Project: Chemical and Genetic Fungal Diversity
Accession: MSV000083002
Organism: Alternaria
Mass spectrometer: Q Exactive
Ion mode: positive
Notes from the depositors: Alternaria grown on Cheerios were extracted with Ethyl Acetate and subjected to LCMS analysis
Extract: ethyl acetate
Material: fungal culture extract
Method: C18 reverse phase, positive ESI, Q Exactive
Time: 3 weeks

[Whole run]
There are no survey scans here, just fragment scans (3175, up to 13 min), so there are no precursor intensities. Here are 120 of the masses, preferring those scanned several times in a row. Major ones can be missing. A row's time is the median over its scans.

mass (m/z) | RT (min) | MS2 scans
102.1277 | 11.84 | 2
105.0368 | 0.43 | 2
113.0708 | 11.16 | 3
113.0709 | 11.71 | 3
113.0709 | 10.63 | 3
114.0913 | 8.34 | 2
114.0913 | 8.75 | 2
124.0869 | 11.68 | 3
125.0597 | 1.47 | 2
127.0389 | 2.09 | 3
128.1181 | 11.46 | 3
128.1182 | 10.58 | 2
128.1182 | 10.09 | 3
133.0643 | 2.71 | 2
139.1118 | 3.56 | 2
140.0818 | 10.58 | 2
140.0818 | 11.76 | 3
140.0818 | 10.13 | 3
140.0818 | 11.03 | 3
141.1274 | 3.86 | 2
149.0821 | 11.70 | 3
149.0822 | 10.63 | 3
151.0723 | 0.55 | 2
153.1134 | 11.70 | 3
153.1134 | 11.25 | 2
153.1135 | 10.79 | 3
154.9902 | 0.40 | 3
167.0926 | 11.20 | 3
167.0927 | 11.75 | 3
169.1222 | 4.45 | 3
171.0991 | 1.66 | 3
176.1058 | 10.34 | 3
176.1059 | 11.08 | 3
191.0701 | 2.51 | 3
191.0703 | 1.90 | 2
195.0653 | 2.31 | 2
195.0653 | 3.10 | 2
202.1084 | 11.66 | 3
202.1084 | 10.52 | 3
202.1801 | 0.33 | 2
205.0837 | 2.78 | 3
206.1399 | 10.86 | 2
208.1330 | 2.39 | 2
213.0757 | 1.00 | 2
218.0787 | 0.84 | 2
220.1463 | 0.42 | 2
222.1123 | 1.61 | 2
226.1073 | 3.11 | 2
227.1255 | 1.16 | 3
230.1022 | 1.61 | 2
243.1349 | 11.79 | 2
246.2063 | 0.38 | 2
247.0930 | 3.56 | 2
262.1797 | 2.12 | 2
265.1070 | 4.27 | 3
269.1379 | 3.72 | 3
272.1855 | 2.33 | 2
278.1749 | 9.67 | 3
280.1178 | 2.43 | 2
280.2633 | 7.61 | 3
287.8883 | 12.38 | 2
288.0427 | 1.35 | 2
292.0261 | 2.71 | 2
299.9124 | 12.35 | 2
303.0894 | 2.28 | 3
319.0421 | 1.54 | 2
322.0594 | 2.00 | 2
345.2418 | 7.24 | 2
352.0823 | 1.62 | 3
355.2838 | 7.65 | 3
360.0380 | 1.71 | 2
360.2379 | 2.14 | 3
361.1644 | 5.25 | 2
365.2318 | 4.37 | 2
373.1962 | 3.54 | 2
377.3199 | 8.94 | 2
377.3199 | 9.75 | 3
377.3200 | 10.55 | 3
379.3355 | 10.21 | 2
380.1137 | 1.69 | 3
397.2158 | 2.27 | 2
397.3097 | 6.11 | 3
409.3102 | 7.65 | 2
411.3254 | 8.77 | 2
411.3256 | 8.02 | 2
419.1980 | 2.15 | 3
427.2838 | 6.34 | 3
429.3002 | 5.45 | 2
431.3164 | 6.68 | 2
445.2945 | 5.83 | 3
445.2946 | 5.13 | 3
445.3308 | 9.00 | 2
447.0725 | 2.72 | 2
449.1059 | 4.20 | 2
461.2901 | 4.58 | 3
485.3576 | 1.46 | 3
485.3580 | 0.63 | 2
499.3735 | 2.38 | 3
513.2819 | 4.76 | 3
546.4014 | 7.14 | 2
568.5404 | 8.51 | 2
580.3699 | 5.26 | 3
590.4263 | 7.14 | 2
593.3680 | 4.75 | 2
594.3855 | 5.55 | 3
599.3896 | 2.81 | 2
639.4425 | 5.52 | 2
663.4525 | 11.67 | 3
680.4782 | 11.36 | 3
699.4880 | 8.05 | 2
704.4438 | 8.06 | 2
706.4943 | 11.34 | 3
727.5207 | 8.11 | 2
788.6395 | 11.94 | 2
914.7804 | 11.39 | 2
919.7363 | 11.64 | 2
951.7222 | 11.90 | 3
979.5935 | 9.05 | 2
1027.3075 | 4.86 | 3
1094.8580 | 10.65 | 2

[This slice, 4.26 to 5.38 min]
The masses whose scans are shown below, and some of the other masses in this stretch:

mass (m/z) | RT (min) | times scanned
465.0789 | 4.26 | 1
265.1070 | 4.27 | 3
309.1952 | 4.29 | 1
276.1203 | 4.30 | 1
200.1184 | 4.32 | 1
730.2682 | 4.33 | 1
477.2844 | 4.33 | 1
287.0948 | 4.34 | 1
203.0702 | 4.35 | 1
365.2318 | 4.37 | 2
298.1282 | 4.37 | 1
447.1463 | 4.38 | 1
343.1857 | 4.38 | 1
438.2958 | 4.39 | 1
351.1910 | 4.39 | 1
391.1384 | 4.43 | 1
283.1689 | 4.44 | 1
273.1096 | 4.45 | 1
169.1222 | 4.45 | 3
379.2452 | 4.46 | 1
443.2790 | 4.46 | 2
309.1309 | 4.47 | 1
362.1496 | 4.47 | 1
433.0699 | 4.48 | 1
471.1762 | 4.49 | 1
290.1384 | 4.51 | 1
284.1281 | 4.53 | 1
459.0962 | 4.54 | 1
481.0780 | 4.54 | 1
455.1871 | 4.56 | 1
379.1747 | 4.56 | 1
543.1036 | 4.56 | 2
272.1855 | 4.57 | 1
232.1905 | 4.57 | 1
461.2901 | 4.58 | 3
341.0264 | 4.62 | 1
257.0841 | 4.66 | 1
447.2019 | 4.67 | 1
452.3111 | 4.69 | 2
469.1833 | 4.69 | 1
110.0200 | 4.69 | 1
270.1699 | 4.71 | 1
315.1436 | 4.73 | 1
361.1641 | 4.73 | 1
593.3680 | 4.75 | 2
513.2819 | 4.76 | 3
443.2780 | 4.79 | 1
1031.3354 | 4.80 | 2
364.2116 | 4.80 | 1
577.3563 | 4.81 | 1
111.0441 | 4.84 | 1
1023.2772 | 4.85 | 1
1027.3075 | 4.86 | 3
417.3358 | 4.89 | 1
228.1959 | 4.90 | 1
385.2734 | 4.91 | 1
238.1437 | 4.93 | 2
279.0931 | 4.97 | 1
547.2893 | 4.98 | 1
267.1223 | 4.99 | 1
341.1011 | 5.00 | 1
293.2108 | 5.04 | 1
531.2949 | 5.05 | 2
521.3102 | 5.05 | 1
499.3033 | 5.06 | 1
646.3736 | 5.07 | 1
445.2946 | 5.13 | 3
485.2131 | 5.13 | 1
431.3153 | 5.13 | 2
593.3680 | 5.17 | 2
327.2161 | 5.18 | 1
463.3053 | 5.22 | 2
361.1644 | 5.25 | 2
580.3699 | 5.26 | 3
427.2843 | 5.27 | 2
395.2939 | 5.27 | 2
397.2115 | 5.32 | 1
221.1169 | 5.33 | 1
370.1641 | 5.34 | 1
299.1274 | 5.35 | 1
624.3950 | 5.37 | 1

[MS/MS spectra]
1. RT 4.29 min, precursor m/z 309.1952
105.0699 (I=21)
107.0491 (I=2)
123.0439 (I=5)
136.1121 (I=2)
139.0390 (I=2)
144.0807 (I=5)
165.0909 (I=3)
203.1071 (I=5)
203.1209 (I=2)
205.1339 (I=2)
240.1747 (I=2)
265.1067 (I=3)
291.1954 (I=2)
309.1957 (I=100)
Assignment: Ion formula probably C20H25N2O+. Confidence 0.75.
Annotated peaks: 105.0699: C8H9+; 107.0491: C7H7O+; 136.1121: C9H14N+; 144.0807: C10H10N+; 205.1339: C12H17N2O+; 240.1747: C17H22N+; 309.1957: precursor

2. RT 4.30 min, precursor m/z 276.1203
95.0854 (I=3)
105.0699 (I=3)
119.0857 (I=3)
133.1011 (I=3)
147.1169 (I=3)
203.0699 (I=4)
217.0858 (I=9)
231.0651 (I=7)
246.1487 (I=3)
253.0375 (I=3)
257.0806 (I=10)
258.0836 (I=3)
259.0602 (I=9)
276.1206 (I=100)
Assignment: Ion C13H19NNaO4+, likely [M+Na]+ of C13H19NO4; structure open. This ion alone may not settle the call. Confidence 0.81.
Annotated peaks: 95.0854: C7H11+; 105.0699: C8H9+; 119.0857: C9H11+; 133.1011: C10H13+; 147.1169: C11H15+; 203.0699: C12H11O3+; 217.0858: C13H13O3+; 276.1206: precursor

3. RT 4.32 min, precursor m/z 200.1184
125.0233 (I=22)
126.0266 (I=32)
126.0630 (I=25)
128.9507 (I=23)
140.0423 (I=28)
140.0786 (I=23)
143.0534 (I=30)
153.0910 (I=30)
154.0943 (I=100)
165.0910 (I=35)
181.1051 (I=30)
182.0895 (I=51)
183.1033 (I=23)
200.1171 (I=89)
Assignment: No confident formula. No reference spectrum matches.

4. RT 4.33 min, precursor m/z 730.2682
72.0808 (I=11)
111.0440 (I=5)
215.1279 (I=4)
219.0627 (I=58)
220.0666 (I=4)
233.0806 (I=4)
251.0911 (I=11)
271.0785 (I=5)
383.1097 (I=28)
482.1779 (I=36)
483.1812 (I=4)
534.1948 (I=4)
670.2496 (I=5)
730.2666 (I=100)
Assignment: Fragments with one fitting formula: 111.0440 C6H7O2+, 72.0808 C4H10N+. No confident formula. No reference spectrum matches.

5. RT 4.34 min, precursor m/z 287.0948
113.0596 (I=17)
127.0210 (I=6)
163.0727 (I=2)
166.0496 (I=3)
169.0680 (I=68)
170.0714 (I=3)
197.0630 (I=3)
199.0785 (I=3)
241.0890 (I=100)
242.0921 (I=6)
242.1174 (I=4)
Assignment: Mass differences fit CH2O2 to 241.0890. Formula candidates: C13H19O5S+ 0.86. If right, neutral C13H18O5S, [M+H]+. If C13H19O5S+: assigned product ions: 241.0890 C12H17O3S+, 169.0680 C9H13OS+, 127.0210 C6H7OS+, 113.0596 C6H9O2+. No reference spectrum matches.

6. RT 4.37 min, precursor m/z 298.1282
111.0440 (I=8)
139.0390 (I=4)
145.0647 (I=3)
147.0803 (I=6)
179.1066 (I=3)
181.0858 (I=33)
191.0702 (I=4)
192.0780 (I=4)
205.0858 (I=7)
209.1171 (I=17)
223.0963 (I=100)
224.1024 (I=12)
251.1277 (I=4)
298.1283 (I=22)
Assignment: Ion formula probably C14H20NO6+. Confidence 0.81.
Annotated peaks: 111.0440: C6H7O2+; 147.0803: C10H11O+; 181.0858: C10H13O3+; 191.0702: C11H11O3+; 205.0858: C12H13O3+; 209.1171: C12H17O3+; 223.0963: C12H15O4+; 298.1283: precursor

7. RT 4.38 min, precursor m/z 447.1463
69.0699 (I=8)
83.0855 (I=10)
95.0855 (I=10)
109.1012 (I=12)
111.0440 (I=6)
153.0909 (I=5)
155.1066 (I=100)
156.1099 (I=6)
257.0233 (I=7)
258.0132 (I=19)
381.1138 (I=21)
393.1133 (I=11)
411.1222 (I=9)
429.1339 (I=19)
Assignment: Fragments with one fitting formula: 155.1066 C9H15O2+, 111.0440 C6H7O2+, 109.1012 C8H13+, 95.0855 C7H11+, 83.0855 C6H11+, 69.0699 C5H9+. No confident formula. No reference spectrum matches.

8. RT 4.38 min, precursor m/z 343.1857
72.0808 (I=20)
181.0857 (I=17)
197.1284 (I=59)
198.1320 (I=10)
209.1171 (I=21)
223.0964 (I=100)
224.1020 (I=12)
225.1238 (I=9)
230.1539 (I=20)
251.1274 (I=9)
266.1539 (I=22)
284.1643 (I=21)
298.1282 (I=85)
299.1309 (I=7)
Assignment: Ion formula probably C16H27N2O6+. Confidence 0.78.
Annotated peaks: 72.0808: C4H10N+; 181.0857: C10H13O3+; 197.1284: C10H17N2O2+; 209.1171: C12H17O3+; 223.0964: C12H15O4+; 225.1238: C11H17N2O3+; 230.1539: C15H20NO+; 251.1274: C14H19O4+; 298.1282: C14H20NO6+

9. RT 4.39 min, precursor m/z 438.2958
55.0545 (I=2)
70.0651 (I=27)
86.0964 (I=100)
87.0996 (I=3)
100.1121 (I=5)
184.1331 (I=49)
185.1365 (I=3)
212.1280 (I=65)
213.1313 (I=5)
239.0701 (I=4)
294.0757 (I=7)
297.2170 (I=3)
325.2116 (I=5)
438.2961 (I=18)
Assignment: Ion C23H40N3O5+, likely [M+H]+ of C23H39N3O5; structure open. Confidence 0.82. Class: Peptidomimetics.
Annotated peaks: 70.0651: C4H8N+; 86.0964: C5H12N+; 100.1121: C6H14N+; 184.1331: C10H18NO2+; 212.1280: C11H18NO3+; 239.0701: C15H11O3+; 325.2116: C17H29N2O4+; 438.2961: precursor

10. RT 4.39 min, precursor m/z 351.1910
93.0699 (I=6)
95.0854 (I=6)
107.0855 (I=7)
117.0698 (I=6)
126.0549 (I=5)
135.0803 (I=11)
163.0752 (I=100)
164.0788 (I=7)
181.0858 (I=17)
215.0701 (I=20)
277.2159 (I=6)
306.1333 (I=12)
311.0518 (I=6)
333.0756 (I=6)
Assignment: Ion C18H27N2O5+, likely [M+H]+ of C18H26N2O5; structure open. This scan alone may not settle the call. Confidence 0.75.
Annotated peaks: 93.0699: C7H9+; 95.0854: C7H11+; 107.0855: C8H11+; 117.0698: C9H9+; 126.0549: C6H8NO2+; 135.0803: C9H11O+; 163.0752: C10H11O2+; 181.0858: C10H13O3+; 306.1333: C16H20NO5+
Structure candidates for C18H26N2O5 [M+H]+, most likely first: COCC(=O)Nc1ccc(C(O)C2COCC(=O)N2CC(C)C)cc1 13%; COCC(=O)Nc1ccc(C2OCC(=O)N(CC(C)C)C2CO)cc1 6%; COc1cccc(CNC(=O)CC2CCC(NC(C)=O)C(CO)O2)c1 3%; none of these 78%

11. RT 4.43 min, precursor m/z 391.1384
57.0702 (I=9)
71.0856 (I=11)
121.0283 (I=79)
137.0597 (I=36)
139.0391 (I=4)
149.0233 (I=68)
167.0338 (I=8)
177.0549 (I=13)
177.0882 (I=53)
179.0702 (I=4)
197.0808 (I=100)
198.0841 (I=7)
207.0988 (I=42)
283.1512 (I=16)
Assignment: Ion C20H23O8+, likely [M+H]+ of C20H22O8; structure open. Confidence 0.78.
Annotated peaks: 57.0702: C4H9+; 71.0856: C5H11+; 121.0283: C7H5O2+; 137.0597: C8H9O2+; 139.0391: C7H7O3+; 149.0233: C8H5O3+; 167.0338: C8H7O4+; 177.0549: C10H9O3+; 179.0702: C10H11O3+; 197.0808: C10H13O4+

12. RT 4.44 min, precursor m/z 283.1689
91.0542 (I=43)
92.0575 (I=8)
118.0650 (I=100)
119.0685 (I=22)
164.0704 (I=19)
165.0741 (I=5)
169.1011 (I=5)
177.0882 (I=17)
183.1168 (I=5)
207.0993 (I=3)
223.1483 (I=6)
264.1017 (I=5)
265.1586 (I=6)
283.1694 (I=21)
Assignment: Composition C19H23O2+; not identified further. This scan alone may not settle the call. Some main peaks are unassigned, so the spectrum may be mixed.

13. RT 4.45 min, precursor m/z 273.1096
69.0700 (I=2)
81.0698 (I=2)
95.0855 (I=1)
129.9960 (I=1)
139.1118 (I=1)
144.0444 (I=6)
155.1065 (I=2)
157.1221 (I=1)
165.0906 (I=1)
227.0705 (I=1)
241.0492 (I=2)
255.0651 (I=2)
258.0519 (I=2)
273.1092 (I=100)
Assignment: Fragments with one fitting formula: 155.1065 C9H15O2+, 139.1118 C9H15O+, 95.0855 C7H11+, 81.0698 C6H9+, 69.0700 C5H9+. No confident formula. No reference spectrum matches.

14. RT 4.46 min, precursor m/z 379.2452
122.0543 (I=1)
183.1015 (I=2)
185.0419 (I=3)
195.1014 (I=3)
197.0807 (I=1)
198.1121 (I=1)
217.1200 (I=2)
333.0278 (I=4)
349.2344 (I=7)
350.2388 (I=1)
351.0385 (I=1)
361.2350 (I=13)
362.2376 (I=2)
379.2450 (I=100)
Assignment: Ion C20H36NaO5+, likely [M+Na]+ of C20H36O5; structure open. Confidence 0.86.
Annotated peaks: 183.1015: C10H15O3+; 185.0419: C6H10NaO5+; 195.1014: C11H15O3+; 197.0807: C10H13O4+; 217.1200: C12H18NaO2+; 349.2344: C19H34NaO4+; 361.2350: C20H34NaO4+; 379.2450: precursor

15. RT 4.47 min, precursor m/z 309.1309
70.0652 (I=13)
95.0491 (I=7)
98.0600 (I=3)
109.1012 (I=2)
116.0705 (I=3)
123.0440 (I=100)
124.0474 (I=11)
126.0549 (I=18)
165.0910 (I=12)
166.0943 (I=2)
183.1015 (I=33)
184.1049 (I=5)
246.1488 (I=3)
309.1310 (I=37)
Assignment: Fragments with one fitting formula: 165.0910 C10H13O2+, 126.0549 C6H8NO2+, 123.0440 C7H7O2+, 95.0491 C6H7O+, 70.0652 C4H8N+. No confident formula. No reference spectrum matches.

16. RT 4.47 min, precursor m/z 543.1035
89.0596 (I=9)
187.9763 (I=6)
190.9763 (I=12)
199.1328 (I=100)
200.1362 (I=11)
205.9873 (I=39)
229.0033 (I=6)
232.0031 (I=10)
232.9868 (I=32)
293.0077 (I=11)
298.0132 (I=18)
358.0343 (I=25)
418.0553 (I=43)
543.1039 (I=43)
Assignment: Fragments with one fitting formula: 89.0596 C4H9O2+. No confident formula. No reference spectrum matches.

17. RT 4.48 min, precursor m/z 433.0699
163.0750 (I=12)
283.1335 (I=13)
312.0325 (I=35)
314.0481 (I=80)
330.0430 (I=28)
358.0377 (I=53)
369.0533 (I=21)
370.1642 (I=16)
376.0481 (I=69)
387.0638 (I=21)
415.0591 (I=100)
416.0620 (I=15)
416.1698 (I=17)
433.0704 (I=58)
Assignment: Reads as iron adduct ion (FeC18H21N2O7+). Confidence 0.57.

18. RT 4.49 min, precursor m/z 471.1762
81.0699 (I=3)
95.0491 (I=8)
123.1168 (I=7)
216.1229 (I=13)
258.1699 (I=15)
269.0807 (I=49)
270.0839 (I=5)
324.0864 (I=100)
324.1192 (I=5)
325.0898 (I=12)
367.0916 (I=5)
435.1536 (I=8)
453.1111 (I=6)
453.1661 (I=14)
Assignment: Ion formula probably C24H27N2O8+. Confidence 0.56.
Annotated peaks: 95.0491: C6H7O+; 123.1168: C9H15+; 216.1229: C10H18NO4+; 269.0807: C16H13O4+; 324.0864: C18H14NO5+; 367.0916: C19H15N2O6+; 435.1536: C24H23N2O6+; 453.1661: C24H25N2O7+

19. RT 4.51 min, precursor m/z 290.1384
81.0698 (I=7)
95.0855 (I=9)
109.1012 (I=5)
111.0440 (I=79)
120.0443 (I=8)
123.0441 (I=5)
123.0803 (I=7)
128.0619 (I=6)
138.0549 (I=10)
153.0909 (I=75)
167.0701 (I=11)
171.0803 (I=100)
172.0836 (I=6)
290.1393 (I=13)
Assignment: Ion C16H20NO4+, likely [M+H]+ of C16H19NO4; structure open. Confidence 0.88.
Annotated peaks: 81.0698: C6H9+; 95.0855: C7H11+; 109.1012: C8H13+; 111.0440: C6H7O2+; 120.0443: C7H6NO+; 123.0441: C7H7O2+; 123.0803: C8H11O+; 138.0549: C7H8NO2+; 153.0909: C9H13O2+; 167.0701: C9H11O3+; 171.0803: C12H11O+; 290.1393: precursor

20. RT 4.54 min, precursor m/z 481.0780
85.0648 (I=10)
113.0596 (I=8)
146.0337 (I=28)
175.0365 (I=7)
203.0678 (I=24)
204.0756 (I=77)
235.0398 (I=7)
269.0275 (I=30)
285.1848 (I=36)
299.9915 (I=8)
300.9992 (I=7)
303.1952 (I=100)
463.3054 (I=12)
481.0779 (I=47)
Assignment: Fragments with one fitting formula: 113.0596 C6H9O2+, 85.0648 C5H9O+. No confident formula. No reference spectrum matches.

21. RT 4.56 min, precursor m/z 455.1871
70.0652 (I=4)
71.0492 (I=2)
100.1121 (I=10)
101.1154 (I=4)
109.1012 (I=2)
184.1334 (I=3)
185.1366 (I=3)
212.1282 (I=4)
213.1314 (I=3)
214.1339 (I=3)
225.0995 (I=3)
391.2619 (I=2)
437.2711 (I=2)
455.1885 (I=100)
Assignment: Fragments with one fitting formula: 109.1012 C8H13+, 100.1121 C6H14N+, 71.0492 C4H7O+, 70.0652 C4H8N+. Commonly read as 70.0652 (proline immonium), though other structures fit. No confident formula. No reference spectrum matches.

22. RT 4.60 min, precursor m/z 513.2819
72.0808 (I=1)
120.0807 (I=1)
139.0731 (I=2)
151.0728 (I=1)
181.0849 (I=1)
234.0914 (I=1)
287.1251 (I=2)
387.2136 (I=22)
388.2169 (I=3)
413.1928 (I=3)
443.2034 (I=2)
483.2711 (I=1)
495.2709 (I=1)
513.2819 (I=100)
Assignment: Ion C28H42NaO7+, likely [M+Na]+ of C28H42O7; structure open. This scan alone may not settle the call. Confidence 0.73.
Annotated peaks: 139.0731: C6H12NaO2+; 287.1251: C15H20NaO4+; 387.2136: C21H32NaO5+; 413.1928: C22H30NaO6+; 443.2034: C23H32NaO7+; 483.2711: C27H40NaO6+; 495.2709: C28H40NaO6+; 513.2819: precursor

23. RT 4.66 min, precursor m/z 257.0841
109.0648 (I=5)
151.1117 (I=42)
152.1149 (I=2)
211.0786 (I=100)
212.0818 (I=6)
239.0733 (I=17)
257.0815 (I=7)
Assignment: Ion C12H17O4S+, likely [M+H]+ of C12H16O4S; structure open. Confidence 0.94.
Annotated peaks: 109.0648: C7H9O+; 151.1117: C10H15O+; 211.0786: C11H15O2S+; 239.0733: C12H15O3S+; 257.0815: precursor

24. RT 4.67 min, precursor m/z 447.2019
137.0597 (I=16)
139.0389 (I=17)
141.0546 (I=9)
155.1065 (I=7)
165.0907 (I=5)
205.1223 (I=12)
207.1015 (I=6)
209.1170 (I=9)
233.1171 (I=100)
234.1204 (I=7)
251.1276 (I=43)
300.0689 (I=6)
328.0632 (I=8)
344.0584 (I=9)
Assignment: Ion C24H31O8+, likely [M+H]+ of C24H30O8; structure open. This ion alone may not settle the call. Confidence 0.74.
Annotated peaks: 137.0597: C8H9O2+; 139.0389: C7H7O3+; 141.0546: C7H9O3+; 155.1065: C9H15O2+; 165.0907: C10H13O2+; 205.1223: C13H17O2+; 207.1015: C12H15O3+; 209.1170: C12H17O3+; 233.1171: C14H17O3+; 251.1276: C14H19O4+

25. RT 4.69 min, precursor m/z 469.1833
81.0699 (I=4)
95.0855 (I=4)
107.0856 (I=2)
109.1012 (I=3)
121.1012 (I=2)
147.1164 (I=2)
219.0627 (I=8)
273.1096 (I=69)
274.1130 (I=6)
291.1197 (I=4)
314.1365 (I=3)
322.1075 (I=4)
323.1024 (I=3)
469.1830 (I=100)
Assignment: Comes out with scan 24, and the two masses fit one molecule, C24H30O8, as [M+H]+ there and [M+Na]+ here. So this ion is probably C24H30NaO8+.
Annotated peaks: 81.0699: C6H9+; 95.0855: C7H11+; 219.0627: C10H12NaO4+; 273.1096: C14H18NaO4+; 291.1197: C14H20NaO5+; 469.1830: precursor

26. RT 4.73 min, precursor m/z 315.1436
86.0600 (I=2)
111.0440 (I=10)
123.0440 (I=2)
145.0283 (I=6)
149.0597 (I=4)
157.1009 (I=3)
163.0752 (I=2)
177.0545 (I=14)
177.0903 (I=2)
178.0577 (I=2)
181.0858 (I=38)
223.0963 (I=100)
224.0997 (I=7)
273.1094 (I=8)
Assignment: Ion C15H23O7+, likely [M+H]+ of C15H22O7; structure open. Confidence 0.79.
Annotated peaks: 111.0440: C6H7O2+; 145.0283: C9H5O2+; 181.0858: C10H13O3+; 223.0963: C12H15O4+

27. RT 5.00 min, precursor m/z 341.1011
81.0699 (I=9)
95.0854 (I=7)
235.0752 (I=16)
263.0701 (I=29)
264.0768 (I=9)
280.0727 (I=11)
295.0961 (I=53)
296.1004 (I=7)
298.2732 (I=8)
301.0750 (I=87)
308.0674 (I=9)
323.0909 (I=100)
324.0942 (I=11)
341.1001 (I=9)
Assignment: Ion C19H17O6+, likely [M+H]+ of C19H16O6; structure open. Confidence 0.93.
Annotated peaks: 81.0699: C6H9+; 95.0854: C7H11+; 235.0752: C16H11O2+; 263.0701: C17H11O3+; 280.0727: C17H12O4+•; 295.0961: C18H15O4+; 323.0909: C19H15O5+; 341.1001: precursor

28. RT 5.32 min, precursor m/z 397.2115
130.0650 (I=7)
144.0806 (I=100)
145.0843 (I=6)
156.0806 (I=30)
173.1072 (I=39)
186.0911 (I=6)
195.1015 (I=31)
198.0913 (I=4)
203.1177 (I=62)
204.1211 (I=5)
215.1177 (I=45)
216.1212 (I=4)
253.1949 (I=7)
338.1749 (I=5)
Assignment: Ion C23H29N2O4+, likely [M+H]+ of C23H28N2O4; structure open. Confidence 0.98. Class: Indoles and derivatives.
Annotated peaks: 130.0650: C9H8N+; 144.0806: C10H10N+; 156.0806: C11H10N+; 173.1072: C11H13N2+; 186.0911: C12H12NO+; 195.1015: C11H15O3+; 203.1177: C12H15N2O+; 215.1177: C13H15N2O+; 253.1949: C19H25+; 338.1749: C21H24NO3+

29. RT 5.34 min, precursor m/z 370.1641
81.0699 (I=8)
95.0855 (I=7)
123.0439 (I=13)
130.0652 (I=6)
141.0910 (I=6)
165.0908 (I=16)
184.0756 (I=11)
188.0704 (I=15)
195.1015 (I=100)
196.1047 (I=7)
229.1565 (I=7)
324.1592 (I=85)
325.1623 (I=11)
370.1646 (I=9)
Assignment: Ion C21H24NO5+, likely [M+H]+ of C21H23NO5; structure open. Confidence 0.94.
Annotated peaks: 81.0699: C6H9+; 95.0855: C7H11+; 123.0439: C7H7O2+; 130.0652: C9H8N+; 141.0910: C8H13O2+; 165.0908: C10H13O2+; 184.0756: C12H10NO+; 188.0704: C11H10NO2+; 195.1015: C11H15O3+; 324.1592: C20H22NO3+; 370.1646: precursor

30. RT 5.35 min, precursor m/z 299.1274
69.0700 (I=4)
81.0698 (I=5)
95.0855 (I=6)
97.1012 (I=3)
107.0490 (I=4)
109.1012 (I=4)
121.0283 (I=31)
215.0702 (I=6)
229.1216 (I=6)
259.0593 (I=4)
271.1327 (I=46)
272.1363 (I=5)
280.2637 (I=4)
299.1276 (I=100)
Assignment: Composition C18H19O4+; not identified further. Confidence 0.98.
Annotated peaks: 69.0700: C5H9+; 81.0698: C6H9+; 95.0855: C7H11+; 97.1012: C7H13+; 107.0490: C7H7O+; 109.1012: C8H13+; 121.0283: C7H5O2+; 215.0702: C13H11O3+; 229.1216: C15H17O2+; 271.1327: C17H19O3+; 299.1276: precursor

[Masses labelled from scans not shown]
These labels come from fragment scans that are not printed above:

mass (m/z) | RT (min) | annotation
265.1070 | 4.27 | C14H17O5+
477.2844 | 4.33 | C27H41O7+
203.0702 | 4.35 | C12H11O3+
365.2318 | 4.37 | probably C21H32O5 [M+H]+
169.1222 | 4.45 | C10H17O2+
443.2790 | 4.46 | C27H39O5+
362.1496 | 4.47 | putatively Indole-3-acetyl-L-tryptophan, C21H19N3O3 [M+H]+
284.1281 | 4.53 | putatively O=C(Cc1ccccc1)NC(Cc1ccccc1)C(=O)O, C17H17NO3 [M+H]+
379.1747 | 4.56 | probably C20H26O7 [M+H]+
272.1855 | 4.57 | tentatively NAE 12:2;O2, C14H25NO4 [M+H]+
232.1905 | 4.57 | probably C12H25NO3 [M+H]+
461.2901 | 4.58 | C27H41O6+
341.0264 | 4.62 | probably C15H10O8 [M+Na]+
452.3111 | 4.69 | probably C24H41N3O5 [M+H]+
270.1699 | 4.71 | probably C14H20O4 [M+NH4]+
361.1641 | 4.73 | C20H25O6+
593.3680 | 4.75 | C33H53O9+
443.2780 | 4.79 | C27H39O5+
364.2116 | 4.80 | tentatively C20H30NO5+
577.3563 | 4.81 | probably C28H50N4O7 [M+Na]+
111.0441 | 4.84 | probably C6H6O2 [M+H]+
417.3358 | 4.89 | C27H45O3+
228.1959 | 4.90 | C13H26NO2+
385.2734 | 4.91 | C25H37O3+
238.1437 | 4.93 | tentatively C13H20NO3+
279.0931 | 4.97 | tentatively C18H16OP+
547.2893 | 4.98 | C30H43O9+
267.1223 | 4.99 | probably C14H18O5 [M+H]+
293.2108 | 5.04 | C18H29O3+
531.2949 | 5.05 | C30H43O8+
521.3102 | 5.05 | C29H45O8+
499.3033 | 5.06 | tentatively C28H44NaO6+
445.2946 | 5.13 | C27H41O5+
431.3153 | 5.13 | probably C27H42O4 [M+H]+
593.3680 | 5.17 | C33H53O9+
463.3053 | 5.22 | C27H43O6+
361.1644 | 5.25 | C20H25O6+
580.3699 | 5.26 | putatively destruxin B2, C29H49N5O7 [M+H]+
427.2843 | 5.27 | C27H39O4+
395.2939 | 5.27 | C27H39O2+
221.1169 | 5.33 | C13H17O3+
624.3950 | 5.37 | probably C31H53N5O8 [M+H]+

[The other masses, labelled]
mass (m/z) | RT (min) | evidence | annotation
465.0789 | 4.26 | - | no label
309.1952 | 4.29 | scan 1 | tentatively C20H25N2O+
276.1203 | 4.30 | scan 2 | probably C13H19NO4 [M+Na]+
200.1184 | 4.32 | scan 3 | no label
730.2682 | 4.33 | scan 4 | no label
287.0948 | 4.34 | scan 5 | no label
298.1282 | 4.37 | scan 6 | tentatively C14H20NO6+
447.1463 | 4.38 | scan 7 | no label
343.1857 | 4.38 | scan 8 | tentatively C16H27N2O6+
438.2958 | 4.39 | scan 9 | probably C23H39N3O5 [M+H]+
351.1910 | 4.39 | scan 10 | probably C18H26N2O5 [M+H]+
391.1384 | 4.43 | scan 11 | probably C20H22O8 [M+H]+
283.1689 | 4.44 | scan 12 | probably C19H23O2+ (the spectrum may be mixed)
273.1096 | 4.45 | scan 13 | no label
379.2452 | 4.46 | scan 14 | probably C20H36O5 [M+Na]+
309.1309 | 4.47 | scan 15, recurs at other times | no label (perhaps background, or a peak's tail)
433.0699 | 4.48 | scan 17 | probably an iron adduct ion
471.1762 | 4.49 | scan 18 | tentatively C24H27N2O8+
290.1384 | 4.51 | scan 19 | probably C16H19NO4 [M+H]+
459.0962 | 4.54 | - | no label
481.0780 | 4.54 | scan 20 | no label
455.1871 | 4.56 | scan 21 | no label
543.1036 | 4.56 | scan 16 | no label
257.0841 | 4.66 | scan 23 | probably C12H16O4S [M+H]+
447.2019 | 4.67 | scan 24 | probably C24H30O8 [M+H]+
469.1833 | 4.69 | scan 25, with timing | probably [M+Na]+ of the molecule that gives 447.2019 (C24H30O8)
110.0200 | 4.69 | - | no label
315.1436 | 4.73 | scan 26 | probably C15H22O7 [M+H]+
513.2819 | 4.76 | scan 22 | probably C28H42O7 [M+Na]+
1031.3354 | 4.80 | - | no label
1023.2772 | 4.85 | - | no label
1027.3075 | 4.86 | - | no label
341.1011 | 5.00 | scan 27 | probably C19H16O6 [M+H]+
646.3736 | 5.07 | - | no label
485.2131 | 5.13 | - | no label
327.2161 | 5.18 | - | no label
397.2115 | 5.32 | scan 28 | probably C23H28N2O4 [M+H]+
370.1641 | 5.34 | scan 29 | probably C21H23NO5 [M+H]+
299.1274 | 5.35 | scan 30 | C18H19O4+

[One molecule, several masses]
- At 4.67 min, 2 masses probably come from one molecule, C24H30O8: 447.2019 [M+H]+ and 469.1833 [M+Na]+.